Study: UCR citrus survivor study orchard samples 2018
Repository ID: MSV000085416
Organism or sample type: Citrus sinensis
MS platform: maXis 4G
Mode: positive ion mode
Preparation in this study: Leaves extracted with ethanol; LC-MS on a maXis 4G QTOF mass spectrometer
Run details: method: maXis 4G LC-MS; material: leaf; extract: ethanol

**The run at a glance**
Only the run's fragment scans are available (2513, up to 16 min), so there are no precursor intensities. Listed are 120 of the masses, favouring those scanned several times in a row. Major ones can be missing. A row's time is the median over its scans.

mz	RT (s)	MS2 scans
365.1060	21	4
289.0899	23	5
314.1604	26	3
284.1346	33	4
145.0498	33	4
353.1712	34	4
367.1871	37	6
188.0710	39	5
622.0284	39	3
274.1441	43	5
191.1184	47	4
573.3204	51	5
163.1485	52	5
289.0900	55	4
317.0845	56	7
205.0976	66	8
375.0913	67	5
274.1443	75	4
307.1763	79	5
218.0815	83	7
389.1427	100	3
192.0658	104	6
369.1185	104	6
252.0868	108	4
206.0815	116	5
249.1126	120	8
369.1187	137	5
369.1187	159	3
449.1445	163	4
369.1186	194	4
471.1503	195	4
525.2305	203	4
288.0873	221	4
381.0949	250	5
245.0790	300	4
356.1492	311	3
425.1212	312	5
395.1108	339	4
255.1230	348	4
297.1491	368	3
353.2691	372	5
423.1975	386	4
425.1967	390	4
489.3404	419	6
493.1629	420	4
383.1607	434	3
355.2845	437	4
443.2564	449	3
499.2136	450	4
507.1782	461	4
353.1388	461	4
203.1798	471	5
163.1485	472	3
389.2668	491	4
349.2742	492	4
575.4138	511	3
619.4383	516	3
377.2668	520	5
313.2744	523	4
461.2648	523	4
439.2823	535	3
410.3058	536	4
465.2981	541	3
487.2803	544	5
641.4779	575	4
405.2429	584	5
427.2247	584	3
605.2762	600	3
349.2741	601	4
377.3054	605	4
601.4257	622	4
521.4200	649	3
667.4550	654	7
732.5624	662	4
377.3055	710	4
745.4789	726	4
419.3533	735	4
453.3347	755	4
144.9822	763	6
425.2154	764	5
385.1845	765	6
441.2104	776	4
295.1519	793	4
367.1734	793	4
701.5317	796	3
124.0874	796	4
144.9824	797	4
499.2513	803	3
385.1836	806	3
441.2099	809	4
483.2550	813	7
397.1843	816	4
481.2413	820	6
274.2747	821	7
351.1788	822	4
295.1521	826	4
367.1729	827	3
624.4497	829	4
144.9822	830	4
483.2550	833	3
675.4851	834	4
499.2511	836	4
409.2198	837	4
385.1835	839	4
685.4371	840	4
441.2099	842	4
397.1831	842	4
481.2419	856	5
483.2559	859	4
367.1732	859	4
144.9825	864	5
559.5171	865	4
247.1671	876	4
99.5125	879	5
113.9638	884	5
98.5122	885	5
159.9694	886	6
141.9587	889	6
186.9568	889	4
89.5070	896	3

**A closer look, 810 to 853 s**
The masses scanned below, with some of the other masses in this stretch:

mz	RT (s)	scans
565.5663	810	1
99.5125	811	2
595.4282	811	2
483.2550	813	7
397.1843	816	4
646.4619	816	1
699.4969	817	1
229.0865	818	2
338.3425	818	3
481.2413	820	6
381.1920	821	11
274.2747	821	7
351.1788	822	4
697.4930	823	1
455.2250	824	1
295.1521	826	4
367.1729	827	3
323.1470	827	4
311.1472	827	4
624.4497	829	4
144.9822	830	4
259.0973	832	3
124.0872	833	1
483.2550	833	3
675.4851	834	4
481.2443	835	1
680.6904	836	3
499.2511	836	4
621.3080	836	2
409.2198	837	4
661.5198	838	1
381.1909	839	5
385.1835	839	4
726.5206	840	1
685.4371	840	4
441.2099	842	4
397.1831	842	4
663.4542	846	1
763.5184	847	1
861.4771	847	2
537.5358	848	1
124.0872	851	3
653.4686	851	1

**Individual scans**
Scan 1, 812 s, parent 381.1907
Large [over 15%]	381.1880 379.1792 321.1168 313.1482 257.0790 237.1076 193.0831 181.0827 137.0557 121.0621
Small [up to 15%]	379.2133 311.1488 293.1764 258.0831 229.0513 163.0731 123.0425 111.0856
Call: Ion formula probably C20H29O7+. The call may need more than this one scan. Some main peaks are unassigned, so the spectrum may be mixed.

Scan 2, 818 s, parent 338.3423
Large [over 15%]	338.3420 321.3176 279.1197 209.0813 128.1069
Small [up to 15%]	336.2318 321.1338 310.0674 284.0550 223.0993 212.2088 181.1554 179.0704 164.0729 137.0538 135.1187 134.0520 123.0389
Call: Ion formula probably C22H44NO+. This scan alone may not settle the call.

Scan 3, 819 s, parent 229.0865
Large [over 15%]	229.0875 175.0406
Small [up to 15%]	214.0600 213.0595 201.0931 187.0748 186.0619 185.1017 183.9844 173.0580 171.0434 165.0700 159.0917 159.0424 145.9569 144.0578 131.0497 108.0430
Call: Composition C14H13O3+; not identified further.

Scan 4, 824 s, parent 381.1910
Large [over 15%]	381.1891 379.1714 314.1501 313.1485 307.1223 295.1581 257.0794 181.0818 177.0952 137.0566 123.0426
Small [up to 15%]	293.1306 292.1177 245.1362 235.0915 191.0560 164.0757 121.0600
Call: Ion formula probably C20H29O7+. This scan alone may not settle the call. Some main peaks are unassigned, so the spectrum may be mixed.

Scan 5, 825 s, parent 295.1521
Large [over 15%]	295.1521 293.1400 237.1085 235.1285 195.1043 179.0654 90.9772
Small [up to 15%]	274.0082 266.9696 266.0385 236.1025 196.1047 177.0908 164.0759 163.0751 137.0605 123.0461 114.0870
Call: Ion formula probably C14H24NaO5+. This scan alone may not settle the call.

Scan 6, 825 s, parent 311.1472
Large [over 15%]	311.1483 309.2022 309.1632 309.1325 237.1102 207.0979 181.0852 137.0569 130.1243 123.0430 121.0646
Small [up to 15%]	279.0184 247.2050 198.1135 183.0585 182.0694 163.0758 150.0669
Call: Ion formula probably C14H24NaO6+. This scan alone may not settle the call.

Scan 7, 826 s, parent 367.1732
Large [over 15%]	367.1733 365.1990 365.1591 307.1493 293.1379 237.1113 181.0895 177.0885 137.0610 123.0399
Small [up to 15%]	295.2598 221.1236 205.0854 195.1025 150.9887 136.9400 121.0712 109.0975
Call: Ion formula probably C17H28NaO7+. The call may need more than this one scan.

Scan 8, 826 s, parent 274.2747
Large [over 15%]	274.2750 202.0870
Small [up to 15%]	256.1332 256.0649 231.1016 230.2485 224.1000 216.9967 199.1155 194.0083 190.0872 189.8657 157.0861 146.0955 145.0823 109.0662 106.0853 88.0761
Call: Ion formula probably C16H36NO2+.

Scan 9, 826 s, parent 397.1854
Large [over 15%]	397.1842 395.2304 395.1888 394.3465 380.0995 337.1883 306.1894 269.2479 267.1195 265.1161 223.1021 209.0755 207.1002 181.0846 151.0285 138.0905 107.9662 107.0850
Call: No annotation.

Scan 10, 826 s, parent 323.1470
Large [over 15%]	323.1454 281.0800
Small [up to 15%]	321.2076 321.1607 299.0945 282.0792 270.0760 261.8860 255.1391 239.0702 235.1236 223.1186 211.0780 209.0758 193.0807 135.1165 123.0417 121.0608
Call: Ion formula probably C15H24NaO6+. The call may need more than this one scan.

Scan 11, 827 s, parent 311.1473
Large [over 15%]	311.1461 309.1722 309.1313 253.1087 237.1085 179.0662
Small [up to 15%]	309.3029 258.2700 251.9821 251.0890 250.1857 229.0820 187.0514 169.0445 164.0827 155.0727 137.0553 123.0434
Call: Ion formula probably C14H24NaO6+. This scan alone may not settle the call.

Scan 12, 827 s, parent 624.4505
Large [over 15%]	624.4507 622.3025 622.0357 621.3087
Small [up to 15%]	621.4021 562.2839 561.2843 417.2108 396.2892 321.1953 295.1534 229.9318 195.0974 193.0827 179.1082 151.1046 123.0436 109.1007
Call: Small ions: 109.1007 C8H13+.

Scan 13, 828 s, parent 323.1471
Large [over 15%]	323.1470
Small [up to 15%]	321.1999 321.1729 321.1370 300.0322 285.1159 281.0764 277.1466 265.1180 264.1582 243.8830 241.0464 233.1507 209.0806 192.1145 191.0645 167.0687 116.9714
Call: Ion formula probably C15H24NaO6+.

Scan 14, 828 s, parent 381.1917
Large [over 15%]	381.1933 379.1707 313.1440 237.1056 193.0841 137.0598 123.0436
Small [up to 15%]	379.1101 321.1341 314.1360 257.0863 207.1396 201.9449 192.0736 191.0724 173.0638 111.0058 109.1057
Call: Ion formula probably C20H29O7+. This scan alone may not settle the call.

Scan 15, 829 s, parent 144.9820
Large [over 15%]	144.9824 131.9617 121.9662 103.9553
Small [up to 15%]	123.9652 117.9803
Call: Likely inorganic or metal-containing ion. Estimated probability 0.80.

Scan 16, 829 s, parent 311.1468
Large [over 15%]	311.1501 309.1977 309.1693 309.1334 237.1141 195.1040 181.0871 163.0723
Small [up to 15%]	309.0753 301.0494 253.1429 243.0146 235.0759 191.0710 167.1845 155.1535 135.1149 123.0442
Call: Mass differences fit C6H8O6 to 135.1149.

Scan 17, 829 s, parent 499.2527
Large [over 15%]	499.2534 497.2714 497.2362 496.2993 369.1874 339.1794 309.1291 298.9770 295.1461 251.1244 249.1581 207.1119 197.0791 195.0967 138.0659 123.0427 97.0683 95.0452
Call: Small ions: 138.0659 C6H8N3O+.

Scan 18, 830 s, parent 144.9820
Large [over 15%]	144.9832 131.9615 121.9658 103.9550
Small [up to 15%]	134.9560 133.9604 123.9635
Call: Likely inorganic or metal-containing ion. Estimated probability 0.80.

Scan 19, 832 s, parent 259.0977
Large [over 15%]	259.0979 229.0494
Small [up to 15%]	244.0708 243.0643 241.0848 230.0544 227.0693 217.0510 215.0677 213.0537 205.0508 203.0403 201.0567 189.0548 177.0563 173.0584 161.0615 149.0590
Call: Composition C15H15O4+; not identified further. This scan alone may not settle the call.

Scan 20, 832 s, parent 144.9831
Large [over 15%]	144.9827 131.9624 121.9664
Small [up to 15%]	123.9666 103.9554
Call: Likely inorganic or metal-containing ion. Estimated probability 0.80.

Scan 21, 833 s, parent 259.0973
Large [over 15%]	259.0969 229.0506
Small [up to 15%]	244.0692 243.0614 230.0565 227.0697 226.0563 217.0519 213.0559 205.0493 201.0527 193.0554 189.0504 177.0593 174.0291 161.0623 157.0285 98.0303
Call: Composition C15H15O4+; not identified further. This scan alone may not settle the call. Estimated probability 0.97.
Assigned peaks:
  205.0493 C11H9O4+ (C4H6 lost)
  213.0559 C13H9O3+ (C2H6O lost)
  227.0697 C14H11O3+ (CH4O lost)
  229.0506 C13H9O4+ (C2H6 lost)
  259.0969 precursor
Structure candidates for C15H14O4 [M+H]+, most likely first:
  5-Methoxyseselin, COc1cc2c(c3oc(=O)ccc13)C=CC(C)(C)O2 10%
  Alloxanthoxyletin, COc1cc2oc(=O)ccc2c2c1C=CC(C)(C)O2 5%
  none of these 85%

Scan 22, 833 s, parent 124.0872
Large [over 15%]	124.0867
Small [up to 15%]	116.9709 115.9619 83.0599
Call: Ion formula probably C6H10N3+. This scan alone may not settle the call.

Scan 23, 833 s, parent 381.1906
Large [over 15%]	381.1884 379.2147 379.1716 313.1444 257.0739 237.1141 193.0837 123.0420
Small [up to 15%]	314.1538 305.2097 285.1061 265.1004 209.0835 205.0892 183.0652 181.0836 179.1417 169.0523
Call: Unassigned.

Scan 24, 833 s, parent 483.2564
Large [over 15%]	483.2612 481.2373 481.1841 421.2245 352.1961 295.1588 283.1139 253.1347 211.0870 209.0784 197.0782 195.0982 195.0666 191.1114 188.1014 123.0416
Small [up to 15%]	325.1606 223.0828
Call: Unknown.

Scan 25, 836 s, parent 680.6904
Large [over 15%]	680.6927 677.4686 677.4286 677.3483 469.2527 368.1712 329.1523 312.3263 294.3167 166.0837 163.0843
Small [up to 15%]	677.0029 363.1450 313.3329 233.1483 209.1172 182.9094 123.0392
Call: Ion formula probably C44H90NO3+. This scan alone may not settle the call.

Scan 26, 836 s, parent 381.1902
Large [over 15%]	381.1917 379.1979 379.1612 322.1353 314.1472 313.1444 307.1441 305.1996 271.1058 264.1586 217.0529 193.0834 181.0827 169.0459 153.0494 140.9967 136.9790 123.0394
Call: Ion formula probably C20H29O7+. This scan alone may not settle the call. Some main peaks are unassigned, so the spectrum may be mixed.

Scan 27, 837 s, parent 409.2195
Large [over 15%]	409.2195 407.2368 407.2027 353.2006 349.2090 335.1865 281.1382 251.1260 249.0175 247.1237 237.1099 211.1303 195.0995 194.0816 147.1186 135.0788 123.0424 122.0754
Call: Ion formula probably C20H34NaO7+. The call may need more than this one scan.

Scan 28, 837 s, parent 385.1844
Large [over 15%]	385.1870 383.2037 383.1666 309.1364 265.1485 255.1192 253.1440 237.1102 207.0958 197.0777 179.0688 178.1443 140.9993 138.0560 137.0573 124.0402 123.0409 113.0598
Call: Ion formula probably C19H29O8+. This scan alone may not settle the call. Some main peaks are unassigned, so the spectrum may be mixed.

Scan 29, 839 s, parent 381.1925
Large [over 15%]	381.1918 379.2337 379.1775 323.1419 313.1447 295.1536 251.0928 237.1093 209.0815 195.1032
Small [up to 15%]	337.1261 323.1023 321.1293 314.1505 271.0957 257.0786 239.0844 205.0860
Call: Ion formula probably C20H29O7+. This scan alone may not settle the call.

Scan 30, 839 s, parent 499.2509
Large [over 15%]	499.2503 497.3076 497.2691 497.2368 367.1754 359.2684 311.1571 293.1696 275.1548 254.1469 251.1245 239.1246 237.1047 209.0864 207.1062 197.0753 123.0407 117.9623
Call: Unknown.

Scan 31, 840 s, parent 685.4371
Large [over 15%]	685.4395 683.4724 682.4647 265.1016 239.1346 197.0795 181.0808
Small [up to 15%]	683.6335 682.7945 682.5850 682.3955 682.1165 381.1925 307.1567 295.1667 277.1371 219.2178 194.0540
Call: Composition C42H63NaO4P+; not identified further. This ion alone may not settle the call.

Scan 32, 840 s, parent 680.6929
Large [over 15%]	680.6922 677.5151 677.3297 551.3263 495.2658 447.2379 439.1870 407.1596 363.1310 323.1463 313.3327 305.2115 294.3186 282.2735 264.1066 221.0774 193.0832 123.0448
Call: Ion formula probably C44H90NO3+. This scan alone may not settle the call. Some main peaks are unassigned, so the spectrum may be mixed.

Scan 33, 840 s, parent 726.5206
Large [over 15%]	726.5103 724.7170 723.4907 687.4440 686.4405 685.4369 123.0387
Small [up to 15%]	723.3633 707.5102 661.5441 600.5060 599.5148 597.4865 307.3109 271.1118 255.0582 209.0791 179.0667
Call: No confident match or formula.

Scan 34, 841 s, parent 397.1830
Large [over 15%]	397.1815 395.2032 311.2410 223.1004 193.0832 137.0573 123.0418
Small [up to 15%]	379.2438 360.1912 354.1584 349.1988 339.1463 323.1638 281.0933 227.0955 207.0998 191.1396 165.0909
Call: Ion formula probably C18H30NaO8+. This scan alone may not settle the call.

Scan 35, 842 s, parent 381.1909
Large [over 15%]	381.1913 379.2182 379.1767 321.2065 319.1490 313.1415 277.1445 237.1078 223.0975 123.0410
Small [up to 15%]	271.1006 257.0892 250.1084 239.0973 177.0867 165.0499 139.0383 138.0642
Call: Ion formula probably C20H29O7+. This scan alone may not settle the call. Some main peaks are unassigned, so the spectrum may be mixed.

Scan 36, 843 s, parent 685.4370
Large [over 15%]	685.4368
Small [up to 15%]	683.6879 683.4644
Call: Composition C42H63NaO4P+; not identified further. This ion alone may not settle the call.

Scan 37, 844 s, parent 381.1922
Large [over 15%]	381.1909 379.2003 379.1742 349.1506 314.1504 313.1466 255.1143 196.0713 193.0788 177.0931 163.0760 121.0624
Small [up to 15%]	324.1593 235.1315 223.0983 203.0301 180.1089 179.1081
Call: Ion formula probably C20H29O7+. This scan alone may not settle the call. Some main peaks are unassigned, so the spectrum may be mixed.

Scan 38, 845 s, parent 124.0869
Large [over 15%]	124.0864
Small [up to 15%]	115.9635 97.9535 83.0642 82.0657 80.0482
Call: Composition C6H10N3+; not identified further.

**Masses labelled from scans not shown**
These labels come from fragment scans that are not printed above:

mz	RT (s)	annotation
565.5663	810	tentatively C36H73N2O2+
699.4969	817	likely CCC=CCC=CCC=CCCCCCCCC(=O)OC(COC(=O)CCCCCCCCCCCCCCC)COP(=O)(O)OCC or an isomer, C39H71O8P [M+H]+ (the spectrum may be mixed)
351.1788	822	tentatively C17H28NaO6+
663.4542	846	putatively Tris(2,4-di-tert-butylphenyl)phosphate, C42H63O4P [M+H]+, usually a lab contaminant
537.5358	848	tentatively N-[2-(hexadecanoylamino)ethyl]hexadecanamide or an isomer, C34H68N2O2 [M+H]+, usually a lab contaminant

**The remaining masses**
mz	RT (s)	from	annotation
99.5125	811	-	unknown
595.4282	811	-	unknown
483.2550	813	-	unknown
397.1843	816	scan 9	unknown
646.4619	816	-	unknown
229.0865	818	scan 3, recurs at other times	probably C14H13O3+ (perhaps background, or a peak's tail)
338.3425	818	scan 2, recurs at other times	tentatively C22H44NO+ (perhaps background, or a peak's tail)
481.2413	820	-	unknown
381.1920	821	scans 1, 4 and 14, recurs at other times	tentatively C20H29O7+ (the spectrum may be mixed) (perhaps background, or a peak's tail)
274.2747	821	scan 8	tentatively C16H36NO2+
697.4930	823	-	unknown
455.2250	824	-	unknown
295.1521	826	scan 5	tentatively C14H24NaO5+
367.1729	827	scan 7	tentatively C17H28NaO7+
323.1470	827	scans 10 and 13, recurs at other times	tentatively C15H24NaO6+ (perhaps background, or a peak's tail)
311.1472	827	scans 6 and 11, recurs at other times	tentatively C14H24NaO6+ (perhaps background, or a peak's tail)
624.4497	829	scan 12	unknown
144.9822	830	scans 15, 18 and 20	probably an inorganic or metal-containing ion
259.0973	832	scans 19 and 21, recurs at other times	probably C15H15O4+ (perhaps background, or a peak's tail)
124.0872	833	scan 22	tentatively C6H10N3+
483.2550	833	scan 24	unknown
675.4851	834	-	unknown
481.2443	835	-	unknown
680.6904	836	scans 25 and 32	tentatively C44H90NO3+
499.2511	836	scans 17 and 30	unknown
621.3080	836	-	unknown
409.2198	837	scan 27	tentatively C20H34NaO7+
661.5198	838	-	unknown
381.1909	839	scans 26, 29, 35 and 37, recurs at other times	tentatively C20H29O7+ (the spectrum may be mixed) (perhaps background, or a peak's tail)
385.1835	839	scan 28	tentatively C19H29O8+ (the spectrum may be mixed)
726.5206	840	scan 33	unknown
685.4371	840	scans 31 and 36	probably C42H63NaO4P+
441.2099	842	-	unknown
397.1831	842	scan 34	tentatively C18H30NaO8+
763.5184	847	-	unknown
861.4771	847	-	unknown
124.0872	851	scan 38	probably C6H10N3+
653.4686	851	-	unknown